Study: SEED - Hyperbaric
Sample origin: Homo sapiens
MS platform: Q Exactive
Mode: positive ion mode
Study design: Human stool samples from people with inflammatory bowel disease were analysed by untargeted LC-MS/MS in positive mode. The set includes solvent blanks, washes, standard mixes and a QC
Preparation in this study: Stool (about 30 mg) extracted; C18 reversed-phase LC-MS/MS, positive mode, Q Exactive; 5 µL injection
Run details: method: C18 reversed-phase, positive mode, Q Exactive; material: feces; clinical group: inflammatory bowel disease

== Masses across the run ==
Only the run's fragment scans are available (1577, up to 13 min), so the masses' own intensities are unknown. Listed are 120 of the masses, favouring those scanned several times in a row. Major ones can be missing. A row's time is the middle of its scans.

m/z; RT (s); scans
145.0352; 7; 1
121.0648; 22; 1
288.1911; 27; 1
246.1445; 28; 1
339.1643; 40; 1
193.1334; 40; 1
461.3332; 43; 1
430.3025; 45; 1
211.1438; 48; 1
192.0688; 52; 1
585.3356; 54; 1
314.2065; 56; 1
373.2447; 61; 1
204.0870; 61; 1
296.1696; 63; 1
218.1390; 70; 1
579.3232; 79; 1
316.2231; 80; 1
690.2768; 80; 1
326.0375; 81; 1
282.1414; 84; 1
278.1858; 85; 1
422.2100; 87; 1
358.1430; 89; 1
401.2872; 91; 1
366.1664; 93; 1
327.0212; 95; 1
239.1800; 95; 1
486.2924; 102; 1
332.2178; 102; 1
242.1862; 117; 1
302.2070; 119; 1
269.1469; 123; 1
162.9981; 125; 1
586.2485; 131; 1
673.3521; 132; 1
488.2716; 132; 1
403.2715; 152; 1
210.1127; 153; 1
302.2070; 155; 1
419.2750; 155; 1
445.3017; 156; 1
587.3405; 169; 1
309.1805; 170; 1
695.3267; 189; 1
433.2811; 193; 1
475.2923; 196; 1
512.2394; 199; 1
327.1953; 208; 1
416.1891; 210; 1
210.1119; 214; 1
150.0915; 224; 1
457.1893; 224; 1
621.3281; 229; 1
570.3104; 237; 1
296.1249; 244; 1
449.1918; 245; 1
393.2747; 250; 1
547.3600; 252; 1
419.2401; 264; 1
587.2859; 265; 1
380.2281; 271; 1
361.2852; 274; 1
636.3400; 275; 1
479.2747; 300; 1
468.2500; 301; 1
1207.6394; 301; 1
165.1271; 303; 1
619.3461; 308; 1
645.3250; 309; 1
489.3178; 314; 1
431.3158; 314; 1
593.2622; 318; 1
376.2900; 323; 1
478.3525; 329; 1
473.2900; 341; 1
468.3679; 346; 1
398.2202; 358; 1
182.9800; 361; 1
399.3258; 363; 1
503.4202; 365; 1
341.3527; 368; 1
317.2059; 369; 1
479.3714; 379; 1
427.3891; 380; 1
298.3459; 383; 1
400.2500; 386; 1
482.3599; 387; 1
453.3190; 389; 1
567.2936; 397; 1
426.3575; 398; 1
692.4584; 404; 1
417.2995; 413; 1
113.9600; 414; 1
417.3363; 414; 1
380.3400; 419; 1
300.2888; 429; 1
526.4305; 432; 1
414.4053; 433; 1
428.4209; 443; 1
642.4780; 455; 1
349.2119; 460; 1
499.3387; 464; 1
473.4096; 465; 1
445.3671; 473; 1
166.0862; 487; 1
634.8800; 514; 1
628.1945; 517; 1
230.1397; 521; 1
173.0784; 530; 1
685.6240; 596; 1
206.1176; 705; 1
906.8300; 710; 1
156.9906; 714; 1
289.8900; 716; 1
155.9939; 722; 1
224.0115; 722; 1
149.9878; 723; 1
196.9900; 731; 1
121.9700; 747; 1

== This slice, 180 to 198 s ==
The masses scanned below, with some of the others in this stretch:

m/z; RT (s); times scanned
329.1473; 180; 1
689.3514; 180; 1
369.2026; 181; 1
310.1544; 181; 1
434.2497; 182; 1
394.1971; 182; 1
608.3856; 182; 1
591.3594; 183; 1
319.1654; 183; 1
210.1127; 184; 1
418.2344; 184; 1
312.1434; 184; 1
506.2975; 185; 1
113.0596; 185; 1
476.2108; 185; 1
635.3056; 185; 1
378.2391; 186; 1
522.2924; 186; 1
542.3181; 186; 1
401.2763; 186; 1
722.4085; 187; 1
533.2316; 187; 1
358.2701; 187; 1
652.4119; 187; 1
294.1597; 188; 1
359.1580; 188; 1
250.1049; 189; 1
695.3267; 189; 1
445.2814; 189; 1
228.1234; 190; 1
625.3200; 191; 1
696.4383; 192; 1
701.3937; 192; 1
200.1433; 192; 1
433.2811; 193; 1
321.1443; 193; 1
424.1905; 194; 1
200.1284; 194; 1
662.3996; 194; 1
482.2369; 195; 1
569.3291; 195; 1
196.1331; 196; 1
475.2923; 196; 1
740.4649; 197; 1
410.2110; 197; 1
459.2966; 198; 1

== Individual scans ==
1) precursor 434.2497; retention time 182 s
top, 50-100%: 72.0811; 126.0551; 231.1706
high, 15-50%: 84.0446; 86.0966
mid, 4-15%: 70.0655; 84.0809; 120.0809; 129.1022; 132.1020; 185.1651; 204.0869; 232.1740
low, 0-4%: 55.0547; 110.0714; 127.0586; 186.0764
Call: C19H36N3O8+; most likely C19H35N3O8 as [M+H]+. No structure assigned. Confidence 0.88.
Fragment ions: 70.0655 = C4H8N+; 72.0811 = C4H10N+; 84.0446 = C4H6NO+; 84.0809 = C5H10N+; 86.0966 = C5H12N+; 120.0809 = C8H10N+; 126.0551 = C6H8NO2+; 129.1022 = C6H13N2O+; 132.1020 = C6H14NO2+; 185.1651 = C10H21N2O+; 204.0869 = C8H14NO5+; 231.1706 = C11H23N2O3+

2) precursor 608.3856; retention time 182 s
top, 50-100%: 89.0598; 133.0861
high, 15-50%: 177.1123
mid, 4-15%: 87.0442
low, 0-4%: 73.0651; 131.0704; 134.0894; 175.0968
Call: Formula C26H54O14, ion [M+NH4]+. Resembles HO-PEG13-OH (OCCOCCOCCOCCOCCOCCOCCOCCOCCOCCOCCOCCOCCO) but not peak for peak; possibly an isomer.
Fragment ions: 73.0651 = C4H9O+; 87.0442 = C4H7O2+; 89.0598 = C4H9O2+; 133.0861 = C6H13O3+; 177.1123 = C8H17O4+

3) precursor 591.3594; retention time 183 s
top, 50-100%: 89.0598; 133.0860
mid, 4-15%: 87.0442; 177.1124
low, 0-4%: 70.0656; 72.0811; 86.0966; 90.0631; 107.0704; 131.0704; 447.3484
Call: Comes out with scan 2, and together they fit one molecule, C26H54O14, as [M+NH4]+ there and [M+H]+ here. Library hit: HO-PEG13-OH; C26H54O14; [M+H]+; O(CCOCCOCCOCCO)CCOCCOCCOCCOCCOCCOCCOCCOCCO. No standard was run, so an isomer is possible.
Fragment ions: 87.0442 = C4H7O2+; 89.0598 = C4H9O2+ from *CCOCCO; 131.0704 = C6H11O3+; 133.0860 = C6H13O3+ from *CCOCCOCCO; 177.1124 = C8H17O4+ from *CCOCCOCCOCCO

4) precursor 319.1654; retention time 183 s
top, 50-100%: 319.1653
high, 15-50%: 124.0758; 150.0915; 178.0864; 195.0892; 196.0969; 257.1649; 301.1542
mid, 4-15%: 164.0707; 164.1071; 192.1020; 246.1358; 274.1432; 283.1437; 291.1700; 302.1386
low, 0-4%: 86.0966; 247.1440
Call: Composition C17H23N2O4+; not identified further. Confidence 0.98.
Fragment ions: 86.0966 = C5H12N+; 124.0758 = C7H10NO+; 150.0915 = C9H12NO+; 164.0707 = C9H10NO2+; 164.1071 = C10H14NO+; 178.0864 = C10H12NO2+; 192.1020 = C11H14NO2+; 195.0892 = C10H13NO3+•; 196.0969 = C10H14NO3+; 246.1358 = C14H18N2O2+•; 247.1440 = C14H19N2O2+ (loss of C3H4O2); 257.1649 = C16H21N2O+ (loss of CH2O3); 274.1432 = C16H20NO3+ (loss of CH3NO); 283.1437 = C17H19N2O2+ (loss of 2 H2O); 291.1700 = C16H23N2O3+ (loss of CO); 301.1542 = C17H21N2O3+ (loss of H2O); 302.1386 = C17H20NO4+ (loss of NH3); 319.1653 = precursor

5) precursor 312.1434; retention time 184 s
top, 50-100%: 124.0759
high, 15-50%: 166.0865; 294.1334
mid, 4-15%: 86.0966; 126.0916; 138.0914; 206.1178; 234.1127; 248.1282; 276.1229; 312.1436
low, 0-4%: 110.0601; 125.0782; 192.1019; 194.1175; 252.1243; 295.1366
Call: C15H22NO6+; most likely C15H21NO6 as [M+H]+. No structure assigned. Confidence 0.76.
Fragment ions: 86.0966 = C5H12N+; 124.0759 = C7H10NO+; 126.0916 = C7H12NO+; 138.0914 = C8H12NO+; 166.0865 = C9H12NO2+; 206.1178 = C12H16NO2+; 234.1127 = C13H16NO3+ (loss of C2H6O3); 248.1282 = C14H18NO3+ (loss of CH2O2 + H2O); 276.1229 = C15H18NO4+ (loss of 2 H2O); 294.1334 = C15H20NO5+ (loss of H2O); 312.1436 = precursor

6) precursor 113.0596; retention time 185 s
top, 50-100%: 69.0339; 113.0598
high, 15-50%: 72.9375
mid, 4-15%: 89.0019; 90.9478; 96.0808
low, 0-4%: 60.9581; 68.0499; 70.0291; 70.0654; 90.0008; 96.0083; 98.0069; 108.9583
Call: Composition C6H9O2+; not identified further. Confidence 0.98.
Fragment ions: 69.0339 = C4H5O+ (loss of C2H4O); 113.0598 = precursor
Chance of each structure for C6H10O3 [M+H-H2O]+: (Hydroxyethyl)methacrylate, C=C(C)C(=O)OCCO 0.35; not listed 0.65

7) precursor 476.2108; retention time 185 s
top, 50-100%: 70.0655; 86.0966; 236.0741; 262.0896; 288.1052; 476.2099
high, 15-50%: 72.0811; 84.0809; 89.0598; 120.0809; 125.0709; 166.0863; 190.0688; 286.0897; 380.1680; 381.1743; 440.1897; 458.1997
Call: Ion formula probably C26H30N5O2S+. Confidence 0.54.
Fragment ions: 70.0655 = C4H8N+; 72.0811 = C4H10N+; 84.0809 = C5H10N+; 86.0966 = C5H12N+; 120.0809 = C8H10N+; 125.0709 = C6H9N2O+; 166.0863 = C9H12NO2+; 190.0688 = C11H12NS+; 236.0741 = C12H14NO2S+; 262.0896 = C14H16NO2S+; 286.0897 = C16H16NO2S+; 288.1052 = C16H18NO2S+; 380.1680 = C23H26NO2S+ (loss of C3H4N4); 381.1743 = C21H25N4OS+ (loss of C5H5NO); 440.1897 = C26H26N5S+ (loss of 2 H2O); 458.1997 = C26H28N5OS+ (loss of H2O); 476.2099 = precursor

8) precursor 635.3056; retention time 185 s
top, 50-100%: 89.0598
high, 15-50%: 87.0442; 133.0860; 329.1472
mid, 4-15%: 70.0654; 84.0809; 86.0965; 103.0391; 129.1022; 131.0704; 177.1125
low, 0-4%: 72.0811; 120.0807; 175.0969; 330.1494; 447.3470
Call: Ion formula probably C32H44N4NaO8+. Another ion of the same compound would help confirm this. Confidence 0.53.
Fragment ions: 70.0654 = C4H8N+; 84.0809 = C5H10N+; 86.0965 = C5H12N+; 87.0442 = C4H7O2+; 103.0391 = C4H7O3+; 129.1022 = C6H13N2O+; 131.0704 = C6H11O3+; 329.1472 = C16H22N2NaO4+

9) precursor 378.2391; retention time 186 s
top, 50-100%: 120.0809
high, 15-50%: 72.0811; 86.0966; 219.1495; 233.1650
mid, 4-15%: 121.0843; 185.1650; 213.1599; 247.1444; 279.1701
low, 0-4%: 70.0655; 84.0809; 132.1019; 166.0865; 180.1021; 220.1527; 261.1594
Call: C20H32N3O4+; most likely C20H31N3O4 as [M+H]+. No structure assigned. A better scan would help confirm this. Confidence 0.82.
Fragment ions: 72.0811 = C4H10N+; 86.0966 = C5H12N+; 120.0809 = C8H10N+; 185.1650 = C10H21N2O+; 213.1599 = C11H21N2O2+; 219.1495 = C13H19N2O+; 233.1650 = C14H21N2O+; 247.1444 = C14H19N2O2+; 279.1701 = C15H23N2O3+ (loss of C5H9NO)
Chance of each structure for C20H31N3O4 [M+H]+: Val-Leu-Phe, CC(C)CC(NC(=O)C(N)C(C)C)C(=O)NC(Cc1ccccc1)C(=O)O 0.15; Val-Ile-Phe, CCC(C)C(NC(=O)C(N)C(C)C)C(=O)NC(Cc1ccccc1)C(=O)O 0.06; not listed 0.79

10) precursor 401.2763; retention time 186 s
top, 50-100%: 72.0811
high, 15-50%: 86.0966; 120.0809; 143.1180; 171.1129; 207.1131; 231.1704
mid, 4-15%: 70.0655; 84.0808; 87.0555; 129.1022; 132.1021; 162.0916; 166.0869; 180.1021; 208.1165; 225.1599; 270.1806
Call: C19H37N4O5+; most likely C19H36N4O5 as [M+H]+. No structure assigned. Confidence 0.99.
Fragment ions: 70.0655 = C4H8N+; 72.0811 = C4H10N+; 84.0808 = C5H10N+; 86.0966 = C5H12N+; 87.0555 = C3H7N2O+; 120.0809 = C8H10N+; 129.1022 = C6H13N2O+; 132.1021 = C6H14NO2+; 143.1180 = C7H15N2O+; 162.0916 = C10H12NO+; 166.0869 = C9H12NO2+; 171.1129 = C8H15N2O2+; 180.1021 = C10H14NO2+; 207.1131 = C11H15N2O2+; 225.1599 = C12H21N2O2+; 231.1704 = C11H23N2O3+; 270.1806 = C13H24N3O3+

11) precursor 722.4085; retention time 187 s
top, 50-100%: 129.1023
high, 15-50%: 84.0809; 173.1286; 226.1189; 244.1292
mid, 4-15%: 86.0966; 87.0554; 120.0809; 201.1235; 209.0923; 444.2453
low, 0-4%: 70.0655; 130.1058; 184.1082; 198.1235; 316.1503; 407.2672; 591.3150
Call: Fragments with one fitting formula: 173.1286 C8H17N2O2+, 129.1023 C6H13N2O+, 120.0809 C8H10N+, 86.0966 C5H12N+, 84.0809 C5H10N+.

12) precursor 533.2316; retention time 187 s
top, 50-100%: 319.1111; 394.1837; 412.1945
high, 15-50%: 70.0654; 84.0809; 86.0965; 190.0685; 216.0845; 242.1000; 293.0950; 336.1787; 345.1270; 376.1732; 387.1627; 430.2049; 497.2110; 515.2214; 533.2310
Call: Losses from the precursor: H2O to 515.2214, 2 H2O to 497.2110. Tentative formulas, best first: C27H37N2O7S+ 0.59. If C27H37N2O7S+: assigned product ions: 515.2214 C27H35N2O6S+, 497.2110 C27H33N2O5S+, 430.2049 C24H32NO4S+, 412.1945 C24H30NO3S+, 394.1837 C24H28NO2S+, 387.1627 C22H27O4S+, 376.1732 C24H26NOS+, 345.1270 C18H21N2O3S+, 336.1787 C22H26NS+, 319.1111 C16H19N2O3S+, 242.1000 C15H16NS+, 216.0845 C13H14NS+, 190.0685 C11H12NS+, 86.0965 C5H12N+, 84.0809 C5H10N+, 70.0654 C4H8N+.

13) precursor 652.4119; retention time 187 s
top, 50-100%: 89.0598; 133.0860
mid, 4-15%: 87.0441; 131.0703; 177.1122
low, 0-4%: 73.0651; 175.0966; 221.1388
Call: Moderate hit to HO-PEG14-OH, OCCOCCOCCOCCOCCOCCOCCOCCOCCOCCOCCOCCOCCOCCO; C28H58O15 as [M+NH4]+. The formula is firmer than the structure.
Fragment ions: 73.0651 = C4H9O+; 87.0441 = C4H7O2+; 89.0598 = C4H9O2+; 131.0703 = C6H11O3+; 133.0860 = C6H13O3+; 175.0966 = C8H15O4+; 177.1122 = C8H17O4+; 221.1388 = C10H21O5+

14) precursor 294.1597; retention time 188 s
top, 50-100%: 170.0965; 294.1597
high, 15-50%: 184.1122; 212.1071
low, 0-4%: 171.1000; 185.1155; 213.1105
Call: C18H19N3O, seen as [M+H]+. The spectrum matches ondansetron, Cc1nccn1CC1CCc2c(c3ccccc3n2C)C1=O (MSI level 2). Class: Organoheterocyclic compounds > Indoles and derivatives.
Fragment ions: 170.0965 = C12H12N+; 184.1122 = C13H14N+; 212.1071 = C14H14NO+ from *CC1CCc2c(c3ccccc3n2C)C1=O; 294.1597 = precursor

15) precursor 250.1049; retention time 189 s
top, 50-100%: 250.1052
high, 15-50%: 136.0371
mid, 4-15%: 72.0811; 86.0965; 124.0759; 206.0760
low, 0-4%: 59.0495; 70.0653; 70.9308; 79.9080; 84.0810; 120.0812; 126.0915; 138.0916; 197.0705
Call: Ion formula probably C11H17NNaO4+. Confidence 0.75.
Fragment ions: 59.0495 = C3H7O+; 70.0653 = C4H8N+; 72.0811 = C4H10N+; 84.0810 = C5H10N+; 86.0965 = C5H12N+; 120.0812 = C8H10N+; 124.0759 = C7H10NO+; 126.0915 = C7H12NO+; 136.0371 = C5H7NNaO2+; 138.0916 = C8H12NO+; 250.1052 = precursor

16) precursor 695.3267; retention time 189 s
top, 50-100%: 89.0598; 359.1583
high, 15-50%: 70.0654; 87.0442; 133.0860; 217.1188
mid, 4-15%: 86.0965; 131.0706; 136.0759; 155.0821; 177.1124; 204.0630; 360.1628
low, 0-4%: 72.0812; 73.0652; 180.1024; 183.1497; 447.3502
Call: Fragments with one fitting formula: 136.0759 C8H10NO+, 133.0860 C6H13O3+, 89.0598 C4H9O2+, 87.0442 C4H7O2+, 86.0965 C5H12N+, 70.0654 C4H8N+.

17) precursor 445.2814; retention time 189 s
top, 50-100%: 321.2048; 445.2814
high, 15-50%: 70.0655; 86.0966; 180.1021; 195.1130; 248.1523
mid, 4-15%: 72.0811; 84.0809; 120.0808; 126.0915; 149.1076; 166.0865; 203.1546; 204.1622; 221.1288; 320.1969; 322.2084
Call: Fragments with one fitting formula: 149.1076 C9H13N2+, 126.0915 C7H12NO+, 86.0966 C5H12N+, 84.0809 C5H10N+, 72.0811 C4H10N+, 70.0655 C4H8N+. Tentative formulas, best first: C22H42N2O5P+ 0.09.

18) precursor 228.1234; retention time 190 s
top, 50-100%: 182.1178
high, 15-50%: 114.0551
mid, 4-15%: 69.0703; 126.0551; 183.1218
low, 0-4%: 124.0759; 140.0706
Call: C11H18NO4+; most likely C11H17NO4 as [M+H]+. No structure assigned. Confidence 0.99. Likely class: Carboxylic acids and derivatives.
Fragment ions: 69.0703 = C5H9+; 114.0551 = C5H8NO2+; 126.0551 = C6H8NO2+; 182.1178 = C10H16NO2+ (loss of CH2O2)
Chance of each structure for C11H17NO4 [M+H]+: 2-(2,6-dioxopiperidin-1-yl)-4-methylpentanoic acid, CC(C)CC(C(=O)O)N1C(=O)CCCC1=O 0.15; 2-(2,6-dioxopiperidin-1-yl)-3-methylpentanoic acid, CCC(C)C(C(=O)O)N1C(=O)CCCC1=O 0.14; 2-(2,6-dioxopiperidin-1-yl)hexanoic acid, CCCCC(C(=O)O)N1C(=O)CCCC1=O 0.08; not listed 0.63

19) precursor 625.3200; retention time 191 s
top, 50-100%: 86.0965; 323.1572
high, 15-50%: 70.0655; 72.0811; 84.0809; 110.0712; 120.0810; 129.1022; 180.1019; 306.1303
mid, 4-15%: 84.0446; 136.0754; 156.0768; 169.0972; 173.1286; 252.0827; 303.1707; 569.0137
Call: Ion formula probably C28H45N6O10+. The call may need more than this one scan. Confidence 0.54.
Fragment ions: 70.0655 = C4H8N+; 72.0811 = C4H10N+; 84.0446 = C4H6NO+; 84.0809 = C5H10N+; 86.0965 = C5H12N+; 110.0712 = C5H8N3+; 120.0810 = C8H10N+; 129.1022 = C6H13N2O+; 136.0754 = C8H10NO+; 156.0768 = C6H10N3O2+; 169.0972 = C8H13N2O2+; 173.1286 = C8H17N2O2+; 180.1019 = C10H14NO2+; 252.0827 = C7H14N3O7+; 303.1707 = C17H23N2O3+; 306.1303 = C11H20N3O7+; 323.1572 = C11H23N4O7+

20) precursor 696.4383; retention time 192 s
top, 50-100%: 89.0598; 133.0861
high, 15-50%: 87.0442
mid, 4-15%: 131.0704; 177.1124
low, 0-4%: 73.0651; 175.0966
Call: [M+NH4]+ of C30H62O16, probably HO-PEG15-OH, OCCOCCOCCOCCOCCOCCOCCOCCOCCOCCOCCOCCOCCOCCOCCO. Confidence 0.89. Likely class: Organooxygen compounds.
Fragment ions: 87.0442 = C4H7O2+; 89.0598 = C4H9O2+ from *CCOCCO; 131.0704 = C6H11O3+; 133.0861 = C6H13O3+ from *CCOCCOCCO; 177.1124 = C8H17O4+ from *CCOCCOCCOCCO
Chance of each structure for C30H62O16 [M+NH4]+: HO-PEG15-OH, OCCOCCOCCOCCOCCOCCOCCOCCOCCOCCOCCOCCOCCOCCOCCO 0.89; not listed 0.11

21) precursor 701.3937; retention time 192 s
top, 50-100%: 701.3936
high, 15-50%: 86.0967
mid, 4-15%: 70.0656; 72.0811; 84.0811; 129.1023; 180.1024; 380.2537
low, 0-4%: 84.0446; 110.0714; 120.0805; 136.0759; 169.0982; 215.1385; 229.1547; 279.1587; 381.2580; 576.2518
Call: Comes out with scan 20, and together they fit one molecule, C30H62O16, as [M+NH4]+ there and [M+Na]+ here. Without that clue: Fragments with one fitting formula: 136.0759 C8H10NO+, 129.1023 C6H13N2O+, 120.0805 C8H10N+, 110.0714 C5H8N3+, 86.0967 C5H12N+, 84.0811 C5H10N+, 84.0446 C4H6NO+, 72.0811 C4H10N+, 70.0656 C4H8N+.

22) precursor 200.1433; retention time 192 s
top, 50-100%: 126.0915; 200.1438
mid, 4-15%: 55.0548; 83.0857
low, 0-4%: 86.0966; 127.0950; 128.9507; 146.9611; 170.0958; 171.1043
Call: Fragments with one fitting formula: 55.0548 C4H7+.

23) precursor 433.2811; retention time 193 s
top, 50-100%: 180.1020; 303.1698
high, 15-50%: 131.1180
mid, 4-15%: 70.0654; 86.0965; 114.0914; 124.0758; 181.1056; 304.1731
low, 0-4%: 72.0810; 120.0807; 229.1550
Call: Fragments with one fitting formula: 131.1180 C6H15N2O+, 124.0758 C7H10NO+, 114.0914 C6H12NO+. Tentative formulas, best first: C23H37N4O4+ 0.28.

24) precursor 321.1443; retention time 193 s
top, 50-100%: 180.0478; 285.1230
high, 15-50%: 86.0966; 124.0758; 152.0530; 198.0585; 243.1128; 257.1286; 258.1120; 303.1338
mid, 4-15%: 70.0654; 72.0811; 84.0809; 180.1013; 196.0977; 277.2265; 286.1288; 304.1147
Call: C16H21N2O5+; most likely C16H20N2O5 as [M+H]+. No structure assigned. A better scan would help confirm this. Confidence 0.83.
Fragment ions: 70.0654 = C4H8N+; 72.0811 = C4H10N+; 84.0809 = C5H10N+; 86.0966 = C5H12N+; 124.0758 = C7H10NO+; 180.1013 = C10H14NO2+; 196.0977 = C10H14NO3+; 243.1128 = C14H15N2O2+ (loss of C2H6O3); 257.1286 = C15H17N2O2+ (loss of CH2O2 + H2O); 258.1120 = C15H16NO3+ (loss of CH5NO2); 285.1230 = C16H17N2O3+ (loss of 2 H2O); 303.1338 = C16H19N2O4+ (loss of H2O)

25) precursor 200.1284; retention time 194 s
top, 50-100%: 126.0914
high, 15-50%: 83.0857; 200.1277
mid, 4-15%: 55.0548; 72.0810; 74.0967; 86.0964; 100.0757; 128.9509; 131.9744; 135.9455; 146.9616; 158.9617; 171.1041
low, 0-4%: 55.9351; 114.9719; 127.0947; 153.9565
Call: Composition C10H18NO3+; not identified further. Confidence 0.97.
Fragment ions: 55.0548 = C4H7+; 72.0810 = C4H10N+; 74.0967 = C4H12N+; 83.0857 = C6H11+; 86.0964 = C5H12N+; 100.0757 = C5H10NO+; 126.0914 = C7H12NO+ (loss of C3H6O2); 200.1277 = precursor

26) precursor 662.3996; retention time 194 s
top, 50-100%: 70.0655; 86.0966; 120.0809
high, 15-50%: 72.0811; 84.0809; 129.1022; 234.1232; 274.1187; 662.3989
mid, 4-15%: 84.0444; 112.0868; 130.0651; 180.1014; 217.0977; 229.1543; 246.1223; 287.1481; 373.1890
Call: Tentative formulas, best first: C33H57N3NaO9+ 0.50. Top candidate: [M+Na]+ of C33H57N3O9. If C33H57N3NaO9+: peaks explained: 287.1481 C14H23O6+, 274.1187 C14H16N3O3+, 234.1232 C12H16N3O2+, 229.1543 C11H21N2O3+, 217.0977 C12H13N2O2+, 180.1014 C10H14NO2+, 130.0651 C9H8N+, 129.1022 C6H13N2O+, 120.0809 C8H10N+, 112.0868 C5H10N3+, 86.0966 C5H12N+, 84.0809 C5H10N+, 84.0444 C4H6NO+, 72.0811 C4H10N+, 70.0655 C4H8N+.

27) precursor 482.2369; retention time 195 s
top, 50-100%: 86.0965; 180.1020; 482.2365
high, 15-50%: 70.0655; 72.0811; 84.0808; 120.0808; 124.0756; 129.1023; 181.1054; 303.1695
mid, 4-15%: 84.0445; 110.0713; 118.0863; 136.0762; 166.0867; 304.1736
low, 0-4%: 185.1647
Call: Fragments with one fitting formula: 166.0867 C9H12NO2+, 129.1023 C6H13N2O+, 124.0756 C7H10NO+, 120.0808 C8H10N+, 110.0713 C5H8N3+, 86.0965 C5H12N+, 84.0808 C5H10N+, 84.0445 C4H6NO+, 72.0811 C4H10N+, 70.0655 C4H8N+.

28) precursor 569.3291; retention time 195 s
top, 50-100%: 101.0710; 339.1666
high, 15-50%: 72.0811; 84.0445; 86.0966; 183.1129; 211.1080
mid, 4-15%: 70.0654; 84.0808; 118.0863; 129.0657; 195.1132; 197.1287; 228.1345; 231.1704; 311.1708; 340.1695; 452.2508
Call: C26H45N6O8+; most likely C26H44N6O8 as [M+H]+. No structure assigned. Confidence 0.94.
Fragment ions: 70.0654 = C4H8N+; 72.0811 = C4H10N+; 84.0445 = C4H6NO+; 84.0808 = C5H10N+; 86.0966 = C5H12N+; 101.0710 = C4H9N2O+; 118.0863 = C5H12NO2+; 129.0657 = C5H9N2O2+; 183.1129 = C9H15N2O2+; 195.1132 = C10H15N2O2+; 197.1287 = C10H17N2O2+; 211.1080 = C10H15N2O3+; 228.1345 = C10H18N3O3+; 231.1704 = C11H23N2O3+; 339.1666 = C15H23N4O5+; 452.2508 = C21H34N5O6+
Chance of each structure for C26H44N6O8 [M+H]+: CCC(C)C(NC(=O)C(CCC(N)=O)NC(=O)C(NC(=O)C1CCC(=O)N1)C(C)C)C(=O)NC(C(=O)O)C(C)C (in silico) 0.06; CC(C)CC(NC(=O)C(CCC(N)=O)NC(=O)C(NC(=O)C1CCC(=O)N1)C(C)C)C(=O)NC(C(=O)O)C(C)C (in silico) 0.05; not listed 0.89

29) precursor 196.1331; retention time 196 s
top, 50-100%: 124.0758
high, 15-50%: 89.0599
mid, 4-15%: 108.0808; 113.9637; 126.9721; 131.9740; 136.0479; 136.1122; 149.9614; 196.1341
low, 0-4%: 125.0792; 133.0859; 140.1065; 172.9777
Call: Ion formula probably C11H18NO2+. Confidence 0.53.
Fragment ions: 108.0808 = C7H10N+ (loss of C4H8O2); 124.0758 = C7H10NO+ (loss of C4H8O); 136.1122 = C9H14N+ (loss of C2H4O2); 196.1341 = precursor

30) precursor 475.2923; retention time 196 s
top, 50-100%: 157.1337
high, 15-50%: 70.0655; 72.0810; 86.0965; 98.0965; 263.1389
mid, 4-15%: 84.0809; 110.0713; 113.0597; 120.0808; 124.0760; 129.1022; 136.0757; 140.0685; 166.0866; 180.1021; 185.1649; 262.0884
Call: Fragments with one fitting formula: 166.0866 C9H12NO2+, 157.1337 C8H17N2O+, 136.0757 C8H10NO+, 129.1022 C6H13N2O+, 124.0760 C7H10NO+, 120.0808 C8H10N+, 113.0597 C6H9O2+, 110.0713 C5H8N3+, 98.0965 C6H12N+, 86.0965 C5H12N+, 84.0809 C5H10N+, 72.0810 C4H10N+, 70.0655 C4H8N+.

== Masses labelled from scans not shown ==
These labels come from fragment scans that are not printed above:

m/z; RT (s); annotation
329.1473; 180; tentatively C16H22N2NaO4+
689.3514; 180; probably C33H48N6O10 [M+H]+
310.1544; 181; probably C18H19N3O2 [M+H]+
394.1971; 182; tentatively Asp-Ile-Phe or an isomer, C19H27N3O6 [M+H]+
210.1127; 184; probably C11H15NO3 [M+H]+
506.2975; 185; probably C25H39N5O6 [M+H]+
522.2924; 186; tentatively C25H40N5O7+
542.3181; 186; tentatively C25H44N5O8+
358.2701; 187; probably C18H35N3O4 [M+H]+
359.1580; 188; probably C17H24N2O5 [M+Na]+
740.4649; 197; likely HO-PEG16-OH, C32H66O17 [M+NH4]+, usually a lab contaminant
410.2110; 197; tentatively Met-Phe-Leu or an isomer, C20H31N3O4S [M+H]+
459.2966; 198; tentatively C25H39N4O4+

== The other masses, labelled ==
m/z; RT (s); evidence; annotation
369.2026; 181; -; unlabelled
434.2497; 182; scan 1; probably C19H35N3O8 [M+H]+
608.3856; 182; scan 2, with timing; probably [M+NH4]+ of the molecule that gives 591.3594 (putatively HO-PEG13-OH), usually a lab contaminant
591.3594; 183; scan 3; putatively HO-PEG13-OH, C26H54O14 [M+H]+, usually a lab contaminant
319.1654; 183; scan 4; C17H23N2O4+
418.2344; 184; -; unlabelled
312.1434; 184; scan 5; probably C15H21NO6 [M+H]+
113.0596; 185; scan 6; C6H9O2+
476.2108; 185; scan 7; tentatively C26H30N5O2S+
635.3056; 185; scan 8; tentatively C32H44N4NaO8+
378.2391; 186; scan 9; probably C20H31N3O4 [M+H]+
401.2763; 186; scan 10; probably C19H36N4O5 [M+H]+
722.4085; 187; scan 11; unlabelled
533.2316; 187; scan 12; unlabelled
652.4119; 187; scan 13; tentatively HO-PEG14-OH or an isomer, C28H58O15 [M+NH4]+, usually a lab contaminant
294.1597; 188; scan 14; putatively ondansetron, C18H19N3O [M+H]+
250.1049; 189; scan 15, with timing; probably [M+Na]+ of the molecule that gives 228.1234 (C11H17NO4)
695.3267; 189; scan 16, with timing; probably [2M+Na]+ of the molecule that gives 359.1580 (C17H24N2O5)
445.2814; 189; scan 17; unlabelled
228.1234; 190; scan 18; probably C11H17NO4 [M+H]+
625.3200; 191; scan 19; tentatively C28H45N6O10+
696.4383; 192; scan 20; likely HO-PEG15-OH, C30H62O16 [M+NH4]+, usually a lab contaminant
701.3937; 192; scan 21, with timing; probably [M+Na]+ of the molecule that gives 696.4383 (likely HO-PEG15-OH), usually a lab contaminant
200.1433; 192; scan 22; unlabelled
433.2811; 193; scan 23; unlabelled
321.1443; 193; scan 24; probably C16H20N2O5 [M+H]+
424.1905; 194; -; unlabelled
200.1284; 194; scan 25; C10H18NO3+
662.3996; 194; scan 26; unlabelled
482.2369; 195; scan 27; unlabelled
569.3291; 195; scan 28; probably C26H44N6O8 [M+H]+
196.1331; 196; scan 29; tentatively C11H18NO2+
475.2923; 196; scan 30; unlabelled

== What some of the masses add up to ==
- At 183 s, 2 masses probably come from one molecule, putatively HO-PEG13-OH (C26H54O14), usually a lab contaminant: 591.3594 [M+H]+ and 608.3856 [M+NH4]+.
- At 188 s, 2 masses probably come from one molecule, C17H24N2O5: 359.1580 [M+Na]+ and 695.3267 [2M+Na]+.
- At 190 s, 2 masses probably come from one molecule, C11H17NO4: 228.1234 [M+H]+ and 250.1049 [M+Na]+.
- At 192 s, 2 masses probably come from one molecule, likely HO-PEG15-OH (C30H62O16), usually a lab contaminant: 696.4383 [M+NH4]+ and 701.3937 [M+Na]+.